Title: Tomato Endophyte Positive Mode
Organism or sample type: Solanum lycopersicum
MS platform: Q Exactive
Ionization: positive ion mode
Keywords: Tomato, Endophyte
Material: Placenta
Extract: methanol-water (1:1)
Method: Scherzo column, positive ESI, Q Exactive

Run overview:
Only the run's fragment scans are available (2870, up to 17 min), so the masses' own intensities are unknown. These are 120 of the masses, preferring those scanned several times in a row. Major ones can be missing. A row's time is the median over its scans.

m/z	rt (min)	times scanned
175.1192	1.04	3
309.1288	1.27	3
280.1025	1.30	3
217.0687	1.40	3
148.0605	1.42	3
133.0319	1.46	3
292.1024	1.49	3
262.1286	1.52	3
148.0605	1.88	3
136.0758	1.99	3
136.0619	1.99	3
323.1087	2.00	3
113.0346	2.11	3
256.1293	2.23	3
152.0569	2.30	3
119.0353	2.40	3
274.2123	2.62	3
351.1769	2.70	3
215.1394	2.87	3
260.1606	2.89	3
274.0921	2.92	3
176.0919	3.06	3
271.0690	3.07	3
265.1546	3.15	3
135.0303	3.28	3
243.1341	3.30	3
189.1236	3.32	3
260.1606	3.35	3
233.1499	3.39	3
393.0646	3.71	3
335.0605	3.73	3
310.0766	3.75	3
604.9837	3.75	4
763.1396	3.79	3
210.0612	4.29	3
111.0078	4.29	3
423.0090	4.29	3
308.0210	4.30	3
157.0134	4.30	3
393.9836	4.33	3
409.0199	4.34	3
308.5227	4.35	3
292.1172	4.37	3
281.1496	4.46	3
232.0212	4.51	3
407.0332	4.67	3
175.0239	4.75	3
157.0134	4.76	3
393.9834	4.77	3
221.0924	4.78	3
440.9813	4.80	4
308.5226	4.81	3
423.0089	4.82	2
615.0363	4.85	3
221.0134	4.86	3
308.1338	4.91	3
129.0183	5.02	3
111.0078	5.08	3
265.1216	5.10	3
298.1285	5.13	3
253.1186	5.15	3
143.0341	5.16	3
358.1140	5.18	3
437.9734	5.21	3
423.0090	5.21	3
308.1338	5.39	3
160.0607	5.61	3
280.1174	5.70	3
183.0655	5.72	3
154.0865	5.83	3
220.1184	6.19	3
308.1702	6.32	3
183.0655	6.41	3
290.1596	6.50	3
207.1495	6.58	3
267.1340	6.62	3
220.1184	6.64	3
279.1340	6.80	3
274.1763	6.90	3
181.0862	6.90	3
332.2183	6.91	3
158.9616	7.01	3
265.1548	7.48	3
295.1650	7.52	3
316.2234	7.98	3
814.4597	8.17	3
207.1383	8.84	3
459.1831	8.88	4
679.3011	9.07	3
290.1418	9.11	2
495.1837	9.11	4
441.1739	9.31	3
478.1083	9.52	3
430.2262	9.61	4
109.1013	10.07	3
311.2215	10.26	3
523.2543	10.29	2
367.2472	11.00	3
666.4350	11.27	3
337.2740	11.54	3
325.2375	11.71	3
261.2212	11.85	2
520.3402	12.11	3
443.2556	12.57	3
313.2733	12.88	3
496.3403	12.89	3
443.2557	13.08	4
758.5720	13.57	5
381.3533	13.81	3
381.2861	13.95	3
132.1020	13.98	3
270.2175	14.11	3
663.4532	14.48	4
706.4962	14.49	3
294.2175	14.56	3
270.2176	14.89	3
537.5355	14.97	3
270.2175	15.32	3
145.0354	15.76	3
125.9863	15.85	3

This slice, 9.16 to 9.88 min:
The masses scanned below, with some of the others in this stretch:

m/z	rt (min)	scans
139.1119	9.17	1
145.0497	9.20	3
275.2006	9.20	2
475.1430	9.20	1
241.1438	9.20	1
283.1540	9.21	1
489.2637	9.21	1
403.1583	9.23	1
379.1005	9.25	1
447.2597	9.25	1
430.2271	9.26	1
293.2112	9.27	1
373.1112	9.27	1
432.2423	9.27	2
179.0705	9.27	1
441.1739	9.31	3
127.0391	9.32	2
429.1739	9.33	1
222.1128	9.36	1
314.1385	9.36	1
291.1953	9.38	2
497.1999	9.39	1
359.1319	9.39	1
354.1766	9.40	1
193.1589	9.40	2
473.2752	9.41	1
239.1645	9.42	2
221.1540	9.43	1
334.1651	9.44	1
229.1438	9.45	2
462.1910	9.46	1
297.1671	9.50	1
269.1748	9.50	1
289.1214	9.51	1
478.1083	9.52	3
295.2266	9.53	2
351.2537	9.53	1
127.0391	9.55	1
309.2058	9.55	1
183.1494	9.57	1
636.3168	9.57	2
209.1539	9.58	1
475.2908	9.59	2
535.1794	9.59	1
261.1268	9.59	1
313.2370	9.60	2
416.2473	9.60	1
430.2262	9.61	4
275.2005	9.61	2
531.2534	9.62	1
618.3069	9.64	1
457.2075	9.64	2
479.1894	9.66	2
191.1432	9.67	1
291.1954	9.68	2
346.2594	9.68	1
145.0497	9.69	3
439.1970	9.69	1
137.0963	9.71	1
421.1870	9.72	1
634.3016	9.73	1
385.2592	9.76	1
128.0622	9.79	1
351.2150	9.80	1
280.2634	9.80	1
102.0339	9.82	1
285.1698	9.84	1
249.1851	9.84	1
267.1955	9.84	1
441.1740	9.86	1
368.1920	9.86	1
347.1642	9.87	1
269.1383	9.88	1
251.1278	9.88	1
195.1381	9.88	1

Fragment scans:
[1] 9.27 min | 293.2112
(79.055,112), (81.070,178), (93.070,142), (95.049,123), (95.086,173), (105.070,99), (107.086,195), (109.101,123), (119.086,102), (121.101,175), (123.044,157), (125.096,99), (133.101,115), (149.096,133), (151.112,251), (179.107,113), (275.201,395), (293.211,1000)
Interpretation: Ion formula C18H29O3+; adduct and structure open. (p = 1.00).
Fragment ions:
- 79.055: C6H7+
- 81.070: C6H9+
- 93.070: C7H9+
- 95.049: C6H7O+
- 95.086: C7H11+
- 105.070: C8H9+
- 107.086: C8H11+
- 109.101: C8H13+
- 119.086: C9H11+
- 121.101: C9H13+
- 123.044: C7H7O2+
- 125.096: C8H13O+
- 133.101: C10H13+
- 149.096: C10H13O+
- 151.112: C10H15O+
- 179.107: C11H15O2+
- 275.201: C18H27O2+ (loss of H2O)
- 293.211: precursor

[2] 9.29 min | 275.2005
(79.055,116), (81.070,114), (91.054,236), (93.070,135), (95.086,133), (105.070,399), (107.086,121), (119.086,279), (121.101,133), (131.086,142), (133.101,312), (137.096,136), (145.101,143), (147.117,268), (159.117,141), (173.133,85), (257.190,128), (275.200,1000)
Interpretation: Ion formula C18H27O2+; adduct and structure open. (p = 1.00). Likely class: Fatty Acyls.
Fragment ions:
- 79.055: C6H7+
- 81.070: C6H9+
- 91.054: C7H7+
- 93.070: C7H9+
- 95.086: C7H11+
- 105.070: C8H9+
- 107.086: C8H11+
- 119.086: C9H11+
- 121.101: C9H13+
- 131.086: C10H11+
- 133.101: C10H13+
- 137.096: C9H13O+
- 145.101: C11H13+
- 147.117: C11H15+
- 159.117: C12H15+
- 173.133: C13H17+
- 257.190: C18H25O+ (loss of H2O)
- 275.200: precursor

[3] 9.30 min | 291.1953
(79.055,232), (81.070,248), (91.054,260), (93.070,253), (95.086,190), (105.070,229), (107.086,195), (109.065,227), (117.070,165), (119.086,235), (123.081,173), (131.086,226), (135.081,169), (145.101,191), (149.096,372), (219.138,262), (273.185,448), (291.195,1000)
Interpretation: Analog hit: FA 18:4+1O | CCC=CCC1C(=O)C=CC1CCCCCCCC(=O)O | [M+H-H2O]+ | delta +15.9949 | +O. 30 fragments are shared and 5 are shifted. That gives C18H27O3+. Suggests an extra oxygen (hydroxylated or oxidized form). Treat the relationship as a lead only.
Fragment ions:
- 79.055: C6H7+
- 81.070: C6H9+
- 91.054: C7H7+
- 93.070: C7H9+
- 95.086: C7H11+
- 105.070: C8H9+
- 107.086: C8H11+
- 109.065: C7H9O+
- 117.070: C9H9+
- 119.086: C9H11+
- 123.081: C8H11O+
- 131.086: C10H11+
- 135.081: C9H11O+
- 145.101: C11H13+
- 149.096: C10H13O+
- 219.138: C14H19O2+ (loss of C4H8O)
- 273.185: C18H25O2+ (loss of H2O)
- 291.195: precursor

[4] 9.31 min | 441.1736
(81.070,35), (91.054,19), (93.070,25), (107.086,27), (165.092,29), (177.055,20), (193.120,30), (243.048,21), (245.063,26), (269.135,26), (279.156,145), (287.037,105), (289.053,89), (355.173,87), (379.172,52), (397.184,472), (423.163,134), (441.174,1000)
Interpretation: C19H30NaO10+; most likely C19H30O10 as [M+Na]+. No structure assigned. (p = 0.95).
Possible structures for C19H30O10 [M+Na]+ (probability):
- 12% CC(C)C1=CC(OC2OC(COC(=O)CC(=O)O)C(O)C(O)C2O)C(C)(O)CC1
- 8% C=CC(C)(O)CCC=C(C)COC1OC(COC(=O)CC(=O)O)C(O)C(O)C1O (in silico)
- 80% something else
Fragment ions:
- 81.070: C6H9+
- 91.054: C7H7+
- 93.070: C7H9+
- 107.086: C8H11+
- 165.092: C10H13O2+
- 177.055: C10H9O3+
- 193.120: C10H18NaO2+
- 243.048: C8H12NaO7+
- 245.063: C8H14NaO7+
- 279.156: C14H24NaO4+
- 287.037: C9H12NaO9+
- 289.053: C9H14NaO9+
- 355.173: C16H28NaO7+ (loss of C3H2O3)
- 379.172: C18H28NaO7+ (loss of CH2O3)
- 397.184: C18H30NaO8+ (loss of CO2)
- 423.163: C19H28NaO9+ (loss of H2O)
- 441.174: precursor

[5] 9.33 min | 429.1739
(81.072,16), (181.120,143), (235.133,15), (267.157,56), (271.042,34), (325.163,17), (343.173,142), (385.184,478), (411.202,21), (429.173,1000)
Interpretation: C18H30NaO10+; most likely C18H30O10 as [M+Na]+. No structure assigned. (p = 0.96).
Fragment ions:
- 181.120: C9H18NaO2+
- 267.157: C13H24NaO4+
- 271.042: C9H12NaO8+
- 343.173: C15H28NaO7+ (loss of C3H2O3)
- 385.184: C17H30NaO8+ (loss of CO2)
- 429.173: precursor

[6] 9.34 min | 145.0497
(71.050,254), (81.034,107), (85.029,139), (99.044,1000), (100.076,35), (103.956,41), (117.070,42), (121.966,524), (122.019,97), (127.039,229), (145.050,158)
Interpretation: Ion formula C6H9O4+; adduct and structure open. (p = 1.00).
Fragment ions:
- 71.050: C4H7O+ (loss of C2H2O3)
- 81.034: C5H5O+ (loss of CH2O2 + H2O)
- 85.029: C4H5O2+ (loss of C2H4O2)
- 99.044: C5H7O2+ (loss of CH2O2)
- 127.039: C6H7O3+ (loss of H2O)
- 145.050: precursor

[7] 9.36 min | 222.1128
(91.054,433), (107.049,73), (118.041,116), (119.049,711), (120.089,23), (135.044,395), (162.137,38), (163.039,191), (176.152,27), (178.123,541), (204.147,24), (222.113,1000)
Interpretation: Ion formula C12H16NO3+; adduct and structure open. (p = 1.00).
Fragment ions:
- 91.054: C7H7+
- 107.049: C7H7O+
- 118.041: C8H6O+•
- 119.049: C8H7O+
- 135.044: C8H7O2+ (loss of C4H9NO)
- 163.039: C9H7O3+ (loss of C3H9N)
- 178.123: C11H16NO+ (loss of CO2)
- 222.113: precursor

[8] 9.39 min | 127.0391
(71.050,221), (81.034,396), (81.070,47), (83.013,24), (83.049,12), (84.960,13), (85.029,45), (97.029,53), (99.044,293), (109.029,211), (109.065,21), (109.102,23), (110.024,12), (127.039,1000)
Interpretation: Ion formula C6H7O3+; adduct and structure open. (p = 1.00).
Fragment ions:
- 71.050: C4H7O+ (loss of C2O2)
- 81.034: C5H5O+ (loss of CH2O2)
- 83.013: C4H3O2+ (loss of C2H4O)
- 85.029: C4H5O2+ (loss of C2H2O)
- 97.029: C5H5O2+ (loss of CH2O)
- 99.044: C5H7O2+ (loss of CO)
- 109.029: C6H5O2+ (loss of H2O)
- 127.039: precursor

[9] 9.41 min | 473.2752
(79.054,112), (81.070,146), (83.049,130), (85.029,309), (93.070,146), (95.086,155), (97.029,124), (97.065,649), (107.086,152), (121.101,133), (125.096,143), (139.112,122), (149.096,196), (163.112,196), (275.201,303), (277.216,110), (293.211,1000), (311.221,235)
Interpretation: Ion formula C24H41O9+; adduct and structure open. (p = 0.92).
Fragment ions:
- 79.054: C6H7+
- 81.070: C6H9+
- 83.049: C5H7O+
- 85.029: C4H5O2+
- 93.070: C7H9+
- 95.086: C7H11+
- 97.029: C5H5O2+
- 97.065: C6H9O+
- 107.086: C8H11+
- 121.101: C9H13+
- 125.096: C8H13O+
- 139.112: C9H15O+
- 149.096: C10H13O+
- 163.112: C11H15O+
- 275.201: C18H27O2+
- 277.216: C18H29O2+
- 293.211: C18H29O3+
- 311.221: C18H31O4+

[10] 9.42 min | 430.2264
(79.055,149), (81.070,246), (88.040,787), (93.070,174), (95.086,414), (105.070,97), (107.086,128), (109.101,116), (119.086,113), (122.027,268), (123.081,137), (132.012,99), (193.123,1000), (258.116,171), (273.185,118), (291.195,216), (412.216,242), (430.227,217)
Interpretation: Ion formula C21H36NO6S+; adduct and structure open. (p = 0.92).
Fragment ions:
- 79.055: C6H7+
- 81.070: C6H9+
- 88.040: C3H6NO2+
- 93.070: C7H9+
- 95.086: C7H11+
- 105.070: C8H9+
- 107.086: C8H11+
- 109.101: C8H13+
- 119.086: C9H11+
- 122.027: C3H8NO2S+
- 123.081: C8H11O+
- 132.012: C4H6NO2S+
- 193.123: C12H17O2+
- 258.116: C12H20NO3S+
- 273.185: C18H25O2+
- 291.195: C18H27O3+
- 412.216: C21H34NO5S+ (loss of H2O)
- 430.227: precursor

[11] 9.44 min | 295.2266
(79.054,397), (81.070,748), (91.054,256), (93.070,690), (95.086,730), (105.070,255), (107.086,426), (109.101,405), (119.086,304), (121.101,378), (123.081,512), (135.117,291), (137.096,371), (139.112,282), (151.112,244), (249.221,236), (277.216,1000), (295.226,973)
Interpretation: Ion formula C18H31O3+; adduct and structure open. (p = 1.00).
Fragment ions:
- 79.054: C6H7+
- 81.070: C6H9+
- 91.054: C7H7+
- 93.070: C7H9+
- 95.086: C7H11+
- 105.070: C8H9+
- 107.086: C8H11+
- 109.101: C8H13+
- 119.086: C9H11+
- 121.101: C9H13+
- 123.081: C8H11O+
- 135.117: C10H15+
- 137.096: C9H13O+
- 139.112: C9H15O+
- 151.112: C10H15O+
- 249.221: C17H29O+ (loss of CH2O2)
- 277.216: C18H29O2+ (loss of H2O)
- 295.226: precursor

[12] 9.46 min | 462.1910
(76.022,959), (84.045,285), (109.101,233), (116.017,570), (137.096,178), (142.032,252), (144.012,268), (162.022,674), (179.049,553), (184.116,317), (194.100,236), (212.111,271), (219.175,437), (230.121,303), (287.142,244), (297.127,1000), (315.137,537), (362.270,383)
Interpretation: C19H32N3O8S+; most likely C19H31N3O8S as [M+H]+. No structure assigned. (p = 0.92). Likely class: Carboxylic acids and derivatives.
Possible structures for C19H31N3O8S [M+H]+ (probability):
- 19% CCCCCC(O)C=C(C=O)NC(CCC(=O)NC(CS)C(=O)NCC(=O)O)C(=O)O
- 81% something else
Fragment ions:
- 76.022: C2H6NS+
- 84.045: C4H6NO+
- 109.101: C8H13+
- 116.017: C4H6NOS+
- 137.096: C9H13O+
- 142.032: C6H8NOS+
- 144.012: C5H6NO2S+
- 162.022: C5H8NO3S+
- 184.116: C10H18NS+
- 194.100: C11H16NS+
- 212.111: C11H18NOS+
- 219.175: C15H23O+
- 230.121: C11H20NO2S+
- 287.142: C13H23N2O3S+
- 297.127: C14H21N2O3S+
- 315.137: C14H23N2O4S+

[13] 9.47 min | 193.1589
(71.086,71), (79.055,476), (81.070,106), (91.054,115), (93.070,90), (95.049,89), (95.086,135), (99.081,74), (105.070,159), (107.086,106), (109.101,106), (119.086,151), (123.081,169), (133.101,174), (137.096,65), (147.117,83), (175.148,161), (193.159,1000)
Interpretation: Ion formula C13H21O+; adduct and structure open. (p = 1.00).
Fragment ions:
- 71.086: C5H11+
- 79.055: C6H7+
- 81.070: C6H9+
- 91.054: C7H7+
- 93.070: C7H9+
- 95.049: C6H7O+ (loss of C7H14)
- 95.086: C7H11+ (loss of C6H10O)
- 99.081: C6H11O+ (loss of C7H10)
- 105.070: C8H9+ (loss of C5H12O)
- 107.086: C8H11+ (loss of C5H10O)
- 109.101: C8H13+ (loss of C5H8O)
- 119.086: C9H11+ (loss of C4H10O)
- 123.081: C8H11O+ (loss of C5H10)
- 133.101: C10H13+ (loss of C3H8O)
- 137.096: C9H13O+ (loss of C4H8)
- 147.117: C11H15+ (loss of C2H6O)
- 175.148: C13H19+ (loss of H2O)
- 193.159: precursor

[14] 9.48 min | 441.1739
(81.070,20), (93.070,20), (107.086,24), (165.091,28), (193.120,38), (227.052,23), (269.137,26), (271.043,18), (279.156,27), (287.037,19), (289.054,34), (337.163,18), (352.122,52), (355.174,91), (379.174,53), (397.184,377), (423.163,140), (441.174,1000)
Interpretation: C19H30NaO10+; most likely C19H30O10 as [M+Na]+. No structure assigned. (p = 0.95).
Possible structures for C19H30O10 [M+Na]+ (probability):
- 12% CC(C)C1=CC(OC2OC(COC(=O)CC(=O)O)C(O)C(O)C2O)C(C)(O)CC1
- 8% C=CC(C)(O)CCC=C(C)COC1OC(COC(=O)CC(=O)O)C(O)C(O)C1O (in silico)
- 80% something else
Fragment ions:
- 81.070: C6H9+
- 93.070: C7H9+
- 107.086: C8H11+
- 165.091: C10H13O2+
- 193.120: C10H18NaO2+
- 227.052: C8H12NaO6+
- 269.137: C12H22NaO5+
- 271.043: C9H12NaO8+
- 279.156: C14H24NaO4+
- 287.037: C9H12NaO9+
- 289.054: C9H14NaO9+
- 337.163: C16H26NaO6+
- 355.174: C16H28NaO7+ (loss of C3H2O3)
- 379.174: C18H28NaO7+ (loss of CH2O3)
- 397.184: C18H30NaO8+ (loss of CO2)
- 423.163: C19H28NaO9+ (loss of H2O)
- 441.174: precursor

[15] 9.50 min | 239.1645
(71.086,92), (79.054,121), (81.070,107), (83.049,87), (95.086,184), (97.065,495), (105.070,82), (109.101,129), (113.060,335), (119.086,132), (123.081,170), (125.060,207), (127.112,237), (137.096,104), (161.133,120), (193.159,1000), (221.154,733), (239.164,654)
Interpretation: Ion formula C14H23O3+; adduct and structure open. (p = 1.00).
Possible structures for C14H22O3 [M+H]+ (probability):
- 7% 3,4-Dimethyl-5-pentyl-2-furanpropanoic acid, CCCCCc1oc(CCC(=O)O)c(C)c1C
- 93% something else
Fragment ions:
- 71.086: C5H11+
- 79.054: C6H7+
- 81.070: C6H9+
- 83.049: C5H7O+
- 95.086: C7H11+
- 97.065: C6H9O+
- 105.070: C8H9+
- 109.101: C8H13+
- 113.060: C6H9O2+
- 119.086: C9H11+
- 123.081: C8H11O+
- 125.060: C7H9O2+
- 127.112: C8H15O+
- 137.096: C9H13O+
- 161.133: C12H17+ (loss of C2H6O3)
- 193.159: C13H21O+ (loss of CH2O2)
- 221.154: C14H21O2+ (loss of H2O)
- 239.164: precursor

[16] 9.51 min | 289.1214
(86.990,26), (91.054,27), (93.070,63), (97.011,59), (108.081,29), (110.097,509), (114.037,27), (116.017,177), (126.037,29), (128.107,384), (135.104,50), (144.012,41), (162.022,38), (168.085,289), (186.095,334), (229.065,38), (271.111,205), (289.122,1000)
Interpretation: Tentative composition C12H21N2O4S+. (p = 0.55).
Possible structures for C12H20N2O4S [M+H]+ (probability):
- 10% CC(CCNC(=O)CN1CSCC1=O)CCC(=O)O
- 6% Soterenol, CC(C)NCC(O)c1ccc(O)c(NS(C)(=O)=O)c1
- 5% O=C(O)CCCCCCNC(=O)CN1CSCC1=O
- 79% something else
Fragment ions:
- 86.990: C3H3OS+
- 91.054: C7H7+
- 93.070: C7H9+
- 97.011: C5H5S+
- 108.081: C7H10N+
- 110.097: C7H12N+
- 114.037: C5H8NS+
- 116.017: C4H6NOS+
- 126.037: C6H8NS+
- 128.107: C7H14NO+
- 144.012: C5H6NO2S+
- 162.022: C5H8NO3S+
- 168.085: C9H14NS+
- 186.095: C9H16NOS+
- 229.065: C9H13N2O3S+ (loss of C3H8O)
- 271.111: C12H19N2O3S+ (loss of H2O)
- 289.122: precursor

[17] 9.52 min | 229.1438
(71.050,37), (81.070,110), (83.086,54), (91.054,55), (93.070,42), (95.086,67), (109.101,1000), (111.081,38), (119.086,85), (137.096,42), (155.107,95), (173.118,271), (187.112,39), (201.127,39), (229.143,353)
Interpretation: C12H21O4+; most likely C12H20O4 as [M+H]+. No structure assigned. (p = 0.92).
Fragment ions:
- 81.070: C6H9+
- 83.086: C6H11+
- 91.054: C7H7+
- 93.070: C7H9+
- 95.086: C7H11+
- 109.101: C8H13+
- 119.086: C9H11+
- 137.096: C9H13O+ (loss of C3H8O3)
- 155.107: C9H15O2+ (loss of C3H6O2)
- 173.118: C9H17O3+ (loss of C3H4O)
- 229.143: precursor

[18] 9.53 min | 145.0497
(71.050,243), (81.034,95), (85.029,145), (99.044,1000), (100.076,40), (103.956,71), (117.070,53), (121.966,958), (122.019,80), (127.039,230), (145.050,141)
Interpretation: Ion formula C6H9O4+; adduct and structure open. (p = 1.00).
Fragment ions:
- 71.050: C4H7O+ (loss of C2H2O3)
- 81.034: C5H5O+ (loss of CH2O2 + H2O)
- 85.029: C4H5O2+ (loss of C2H4O2)
- 99.044: C5H7O2+ (loss of CH2O2)
- 127.039: C6H7O3+ (loss of H2O)
- 145.050: precursor

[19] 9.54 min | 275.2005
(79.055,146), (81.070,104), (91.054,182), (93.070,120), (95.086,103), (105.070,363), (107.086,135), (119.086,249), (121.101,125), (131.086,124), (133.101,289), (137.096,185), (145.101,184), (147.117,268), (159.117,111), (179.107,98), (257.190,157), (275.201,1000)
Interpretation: Ion formula C18H27O2+; adduct and structure open. (p = 1.00). Likely class: Fatty Acyls.
Fragment ions:
- 79.055: C6H7+
- 81.070: C6H9+
- 91.054: C7H7+
- 93.070: C7H9+
- 95.086: C7H11+
- 105.070: C8H9+
- 107.086: C8H11+
- 119.086: C9H11+
- 121.101: C9H13+
- 131.086: C10H11+
- 133.101: C10H13+
- 137.096: C9H13O+
- 145.101: C11H13+
- 147.117: C11H15+
- 159.117: C12H15+
- 179.107: C11H15O2+ (loss of C7H12)
- 257.190: C18H25O+ (loss of H2O)
- 275.201: precursor

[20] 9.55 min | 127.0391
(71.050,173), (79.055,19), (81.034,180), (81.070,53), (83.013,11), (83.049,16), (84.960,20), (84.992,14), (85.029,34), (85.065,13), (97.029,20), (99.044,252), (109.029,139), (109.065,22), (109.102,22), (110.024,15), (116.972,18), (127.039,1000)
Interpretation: Ion formula C6H7O3+; adduct and structure open. (p = 1.00).
Fragment ions:
- 71.050: C4H7O+ (loss of C2O2)
- 81.034: C5H5O+ (loss of CH2O2)
- 83.013: C4H3O2+ (loss of C2H4O)
- 83.049: C5H7O+ (loss of CO2)
- 84.992: C3HO3+ (loss of C3H6)
- 85.029: C4H5O2+ (loss of C2H2O)
- 97.029: C5H5O2+ (loss of CH2O)
- 99.044: C5H7O2+ (loss of CO)
- 109.029: C6H5O2+ (loss of H2O)
- 127.039: precursor

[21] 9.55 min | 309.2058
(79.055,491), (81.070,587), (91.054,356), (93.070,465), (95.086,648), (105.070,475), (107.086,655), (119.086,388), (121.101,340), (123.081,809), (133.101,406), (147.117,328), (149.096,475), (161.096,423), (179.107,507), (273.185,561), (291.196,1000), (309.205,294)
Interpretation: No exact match. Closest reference: FA 18:2;O3 ([M+H-H2O]+ 311.2217), shifted by -2.0157 (-H2). (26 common, 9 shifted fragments) Ion formula C18H29O4+. The formula is firmer than the structure.
Fragment ions:
- 79.055: C6H7+
- 81.070: C6H9+
- 91.054: C7H7+
- 93.070: C7H9+
- 95.086: C7H11+
- 105.070: C8H9+
- 107.086: C8H11+
- 119.086: C9H11+
- 121.101: C9H13+
- 123.081: C8H11O+
- 133.101: C10H13+
- 147.117: C11H15+
- 149.096: C10H13O+
- 161.096: C11H13O+
- 273.185: C18H25O2+ (loss of 2 H2O)
- 291.196: C18H27O3+ (loss of H2O)
- 309.205: precursor

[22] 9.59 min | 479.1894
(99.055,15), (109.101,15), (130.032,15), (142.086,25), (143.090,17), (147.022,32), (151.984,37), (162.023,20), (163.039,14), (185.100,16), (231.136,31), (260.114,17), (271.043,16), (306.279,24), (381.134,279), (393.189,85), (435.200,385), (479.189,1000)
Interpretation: C22H32NaO10+; most likely C22H32O10 as [M+Na]+. No structure assigned. (p = 0.96).
Possible structures for C22H32O10 [M+Na]+ (probability):
- 12% CC1=CC(=O)CC(C)(C)C1C=CC(C)OC1OC(COC(=O)CC(=O)O)C(O)C(O)C1O (in silico)
- 3% CC(=O)C=CC1=C(C)CC(OC2OC(COC(=O)CC(=O)O)C(O)C(O)C2O)CC1(C)C (in silico)
- 85% something else
Fragment ions:
- 231.136: C13H20NaO2+
- 271.043: C9H12NaO8+
- 393.189: C19H30NaO7+ (loss of C3H2O3)
- 435.200: C21H32NaO8+ (loss of CO2)
- 479.189: precursor

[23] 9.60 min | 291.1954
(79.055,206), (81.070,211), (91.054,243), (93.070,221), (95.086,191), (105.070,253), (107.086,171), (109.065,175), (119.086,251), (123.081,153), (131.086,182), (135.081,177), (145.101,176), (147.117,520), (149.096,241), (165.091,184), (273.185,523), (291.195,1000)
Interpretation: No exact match. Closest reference: FA 18:4+1O, CCC=CCC1C(=O)C=CC1CCCCCCCC(=O)O ([M+H-H2O]+ 275.2006), shifted by +15.9949 (+O). 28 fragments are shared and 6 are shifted. Ion formula C18H27O3+. Most simply an extra oxygen (hydroxylated or oxidized form), position undetermined. Treat the relationship as a lead only.
Fragment ions:
- 79.055: C6H7+
- 81.070: C6H9+
- 91.054: C7H7+
- 93.070: C7H9+
- 95.086: C7H11+
- 105.070: C8H9+
- 107.086: C8H11+
- 109.065: C7H9O+
- 119.086: C9H11+
- 123.081: C8H11O+
- 131.086: C10H11+
- 135.081: C9H11O+
- 145.101: C11H13+
- 147.117: C11H15+
- 149.096: C10H13O+
- 165.091: C10H13O2+
- 273.185: C18H25O2+ (loss of H2O)
- 291.195: precursor

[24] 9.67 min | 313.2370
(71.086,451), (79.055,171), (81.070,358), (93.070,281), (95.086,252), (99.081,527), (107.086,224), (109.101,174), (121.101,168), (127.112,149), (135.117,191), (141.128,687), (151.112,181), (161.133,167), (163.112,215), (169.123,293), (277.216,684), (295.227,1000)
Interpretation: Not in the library, but it fragments like FA 18:2;O offset by +15.9949 = +O. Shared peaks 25, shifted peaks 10. Ion C18H33O4+, neutral C18H32O4. Likely change: an extra oxygen (hydroxylated or oxidized form). The formula is firmer than the structure.
Fragment ions:
- 71.086: C5H11+
- 79.055: C6H7+
- 81.070: C6H9+
- 93.070: C7H9+
- 95.086: C7H11+
- 99.081: C6H11O+
- 107.086: C8H11+
- 109.101: C8H13+
- 121.101: C9H13+
- 127.112: C8H15O+
- 135.117: C10H15+
- 151.112: C10H15O+
- 161.133: C12H17+
- 163.112: C11H15O+
- 169.123: C10H17O2+
- 277.216: C18H29O2+ (loss of 2 H2O)
- 295.227: C18H31O3+ (loss of H2O)

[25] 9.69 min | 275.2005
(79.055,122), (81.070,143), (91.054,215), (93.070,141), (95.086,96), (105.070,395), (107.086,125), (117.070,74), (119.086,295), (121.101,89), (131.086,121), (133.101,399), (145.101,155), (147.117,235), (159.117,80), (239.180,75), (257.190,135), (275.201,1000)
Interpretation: Ion formula C18H27O2+; adduct and structure open. (p = 1.00). Likely class: Fatty Acyls.
Fragment ions:
- 79.055: C6H7+
- 81.070: C6H9+
- 91.054: C7H7+
- 93.070: C7H9+
- 95.086: C7H11+
- 105.070: C8H9+
- 107.086: C8H11+
- 117.070: C9H9+
- 119.086: C9H11+
- 121.101: C9H13+
- 131.086: C10H11+
- 133.101: C10H13+
- 145.101: C11H13+
- 147.117: C11H15+
- 159.117: C12H15+
- 239.180: C18H23+ (loss of 2 H2O)
- 257.190: C18H25O+ (loss of H2O)
- 275.201: precursor

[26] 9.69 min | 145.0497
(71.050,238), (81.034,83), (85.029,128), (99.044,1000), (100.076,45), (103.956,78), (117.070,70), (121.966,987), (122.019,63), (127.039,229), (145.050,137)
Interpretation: Ion formula C6H9O4+; adduct and structure open. (p = 1.00).
Fragment ions:
- 71.050: C4H7O+ (loss of C2H2O3)
- 81.034: C5H5O+ (loss of CH2O2 + H2O)
- 85.029: C4H5O2+ (loss of C2H4O2)
- 99.044: C5H7O2+ (loss of CH2O2)
- 127.039: C6H7O3+ (loss of H2O)
- 145.050: precursor

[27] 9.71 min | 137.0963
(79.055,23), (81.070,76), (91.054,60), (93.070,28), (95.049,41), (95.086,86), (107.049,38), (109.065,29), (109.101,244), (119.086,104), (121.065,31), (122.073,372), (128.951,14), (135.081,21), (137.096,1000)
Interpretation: Ion formula C9H13O+; adduct and structure open. (p = 1.00).
Fragment ions:
- 79.055: C6H7+ (loss of C3H6O)
- 81.070: C6H9+ (loss of C3H4O)
- 91.054: C7H7+ (loss of C2H6O)
- 93.070: C7H9+ (loss of C2H4O)
- 95.049: C6H7O+ (loss of C3H6)
- 95.086: C7H11+ (loss of C2H2O)
- 107.049: C7H7O+ (loss of C2H6)
- 109.065: C7H9O+ (loss of C2H4)
- 109.101: C8H13+ (loss of CO)
- 119.086: C9H11+ (loss of H2O)
- 121.065: C8H9O+ (loss of CH4)
- 122.073: C8H10O+•
- 137.096: precursor

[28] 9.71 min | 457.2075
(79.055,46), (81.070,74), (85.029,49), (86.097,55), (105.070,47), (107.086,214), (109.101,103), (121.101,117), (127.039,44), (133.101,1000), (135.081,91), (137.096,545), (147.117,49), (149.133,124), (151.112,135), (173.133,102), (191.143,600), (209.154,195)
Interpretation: Comes out with scan 22, and the two masses fit one molecule, C22H32O10, as [M+Na]+ there and [M+H]+ here. That would make the ion C22H33O10+.
Possible structures for C22H32O10 [M+H]+ (probability):
- 19% CC1=CC(=O)CC(C)(C)C1C=CC(C)OC1OC(COC(=O)CC(=O)O)C(O)C(O)C1O (in silico)
- 81% something else
Fragment ions:
- 79.055: C6H7+
- 81.070: C6H9+
- 85.029: C4H5O2+
- 105.070: C8H9+
- 107.086: C8H11+
- 109.101: C8H13+
- 121.101: C9H13+
- 127.039: C6H7O3+
- 133.101: C10H13+
- 135.081: C9H11O+
- 137.096: C9H13O+
- 147.117: C11H15+
- 149.133: C11H17+
- 151.112: C10H15O+
- 173.133: C13H17+
- 191.143: C13H19O+
- 209.154: C13H21O2+

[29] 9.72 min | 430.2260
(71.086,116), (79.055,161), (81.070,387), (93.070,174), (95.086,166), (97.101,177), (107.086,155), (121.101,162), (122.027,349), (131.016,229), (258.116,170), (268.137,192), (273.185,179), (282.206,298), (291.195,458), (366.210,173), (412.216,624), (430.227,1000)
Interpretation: C21H36NO6S+; most likely C21H35NO6S as [M+H]+. No structure assigned. (p = 0.77).
Fragment ions:
- 71.086: C5H11+
- 79.055: C6H7+
- 81.070: C6H9+
- 93.070: C7H9+
- 95.086: C7H11+
- 97.101: C7H13+
- 107.086: C8H11+
- 121.101: C9H13+
- 122.027: C3H8NO2S+
- 131.016: C5H7O2S+
- 258.116: C12H20NO3S+
- 268.137: C14H22NO2S+
- 273.185: C18H25O2+
- 282.206: C16H28NO3+
- 291.195: C18H27O3+
- 366.210: C20H32NO3S+ (loss of CH2O2 + H2O)
- 412.216: C21H34NO5S+ (loss of H2O)
- 430.227: precursor

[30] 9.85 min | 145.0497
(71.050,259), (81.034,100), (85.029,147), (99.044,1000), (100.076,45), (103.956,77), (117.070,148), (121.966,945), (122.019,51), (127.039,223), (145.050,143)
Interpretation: Ion formula C6H9O4+; adduct and structure open. (p = 1.00).
Fragment ions:
- 71.050: C4H7O+ (loss of C2H2O3)
- 81.034: C5H5O+ (loss of CH2O2 + H2O)
- 85.029: C4H5O2+ (loss of C2H4O2)
- 99.044: C5H7O2+ (loss of CH2O2)
- 127.039: C6H7O3+ (loss of H2O)
- 145.050: precursor

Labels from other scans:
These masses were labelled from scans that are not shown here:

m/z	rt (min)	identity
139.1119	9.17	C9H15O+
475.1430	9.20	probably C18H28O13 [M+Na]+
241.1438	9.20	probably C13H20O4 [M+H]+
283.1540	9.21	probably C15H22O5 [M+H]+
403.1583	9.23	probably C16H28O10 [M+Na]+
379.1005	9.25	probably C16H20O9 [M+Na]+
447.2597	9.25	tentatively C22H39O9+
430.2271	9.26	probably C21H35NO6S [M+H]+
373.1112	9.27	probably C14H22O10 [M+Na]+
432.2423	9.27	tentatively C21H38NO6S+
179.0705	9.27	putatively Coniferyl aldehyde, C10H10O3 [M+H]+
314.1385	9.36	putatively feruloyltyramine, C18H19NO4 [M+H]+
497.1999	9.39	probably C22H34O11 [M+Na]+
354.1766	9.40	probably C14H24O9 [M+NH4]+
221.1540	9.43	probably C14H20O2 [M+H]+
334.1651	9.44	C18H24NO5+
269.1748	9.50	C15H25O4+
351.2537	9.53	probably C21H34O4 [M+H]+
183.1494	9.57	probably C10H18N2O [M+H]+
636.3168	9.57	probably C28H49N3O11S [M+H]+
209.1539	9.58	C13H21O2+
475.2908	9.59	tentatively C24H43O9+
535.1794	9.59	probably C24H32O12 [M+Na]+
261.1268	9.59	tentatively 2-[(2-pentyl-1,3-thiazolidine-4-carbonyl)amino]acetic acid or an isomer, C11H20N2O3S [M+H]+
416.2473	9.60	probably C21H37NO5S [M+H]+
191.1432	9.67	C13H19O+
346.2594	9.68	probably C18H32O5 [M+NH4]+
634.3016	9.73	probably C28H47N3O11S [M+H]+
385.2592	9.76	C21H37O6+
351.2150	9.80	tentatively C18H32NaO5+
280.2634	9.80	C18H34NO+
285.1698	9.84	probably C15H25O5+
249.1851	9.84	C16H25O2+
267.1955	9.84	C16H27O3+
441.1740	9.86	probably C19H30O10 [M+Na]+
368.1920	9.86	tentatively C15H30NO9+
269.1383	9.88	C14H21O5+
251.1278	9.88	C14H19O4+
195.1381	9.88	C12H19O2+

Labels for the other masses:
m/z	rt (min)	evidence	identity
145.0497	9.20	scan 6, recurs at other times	C6H9O4+ (perhaps background, or a peak's tail)
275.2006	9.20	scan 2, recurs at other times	C18H27O2+ (perhaps background, or a peak's tail)
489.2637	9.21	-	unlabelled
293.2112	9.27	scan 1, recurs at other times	C18H29O3+ (perhaps background, or a peak's tail)
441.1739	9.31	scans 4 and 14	probably C19H30O10 [M+Na]+
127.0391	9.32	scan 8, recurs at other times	C6H7O3+ (perhaps background, or a peak's tail)
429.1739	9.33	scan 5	probably C18H30O10 [M+Na]+
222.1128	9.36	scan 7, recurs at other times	C12H16NO3+ (perhaps background, or a peak's tail)
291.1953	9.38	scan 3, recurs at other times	C18H27O3+ (perhaps background, or a peak's tail)
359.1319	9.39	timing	probably [M+Na]+ of the molecule that gives 354.1766 (C14H24O9)
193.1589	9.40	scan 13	C13H21O+
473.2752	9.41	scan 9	C24H41O9+
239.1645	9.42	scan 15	C14H23O3+
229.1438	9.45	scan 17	probably C12H20O4 [M+H]+
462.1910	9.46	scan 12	probably C19H31N3O8S [M+H]+
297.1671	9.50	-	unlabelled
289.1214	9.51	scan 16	tentatively C12H21N2O4S+
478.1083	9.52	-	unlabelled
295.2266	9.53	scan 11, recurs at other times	C18H31O3+ (perhaps background, or a peak's tail)
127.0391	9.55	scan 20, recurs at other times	C6H7O3+ (perhaps background, or a peak's tail)
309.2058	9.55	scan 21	C18H29O4+
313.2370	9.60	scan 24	C18H33O4+
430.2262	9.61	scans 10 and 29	probably C21H35NO6S [M+H]+
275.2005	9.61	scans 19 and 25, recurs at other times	C18H27O2+ (perhaps background, or a peak's tail)
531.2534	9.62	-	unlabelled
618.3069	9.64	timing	probably [M+H-H2O]+ of the molecule that gives 636.3168 (C28H49N3O11S)
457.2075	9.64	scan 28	probably C22H32O10 [M+H]+
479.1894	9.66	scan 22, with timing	probably [M+Na]+ of the molecule that gives 457.2075 (C22H32O10)
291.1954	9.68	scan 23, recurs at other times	C18H27O3+ (perhaps background, or a peak's tail)
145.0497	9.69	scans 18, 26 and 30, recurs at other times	C6H9O4+ (perhaps background, or a peak's tail)
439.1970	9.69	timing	probably [M+H-H2O]+ of the molecule that gives 457.2075 (C22H32O10)
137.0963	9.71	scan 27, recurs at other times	C9H13O+ (perhaps background, or a peak's tail)
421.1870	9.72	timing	probably [M+H-2H2O]+ of the molecule that gives 457.2075 (C22H32O10)
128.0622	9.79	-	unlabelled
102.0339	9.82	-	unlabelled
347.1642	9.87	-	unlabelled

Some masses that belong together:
- At 9.40 min, 2 masses probably come from one molecule, C14H24O9: 354.1766 [M+NH4]+ and 359.1319 [M+Na]+.
- At 9.57 min, 2 masses probably come from one molecule, C28H49N3O11S: 636.3168 [M+H]+ and 618.3069 [M+H-H2O]+.
- At 9.64 min, 4 masses probably come from one molecule, C22H32O10: 457.2075 [M+H]+, 479.1894 [M+Na]+, 439.1970 [M+H-H2O]+ and 421.1870 [M+H-2H2O]+.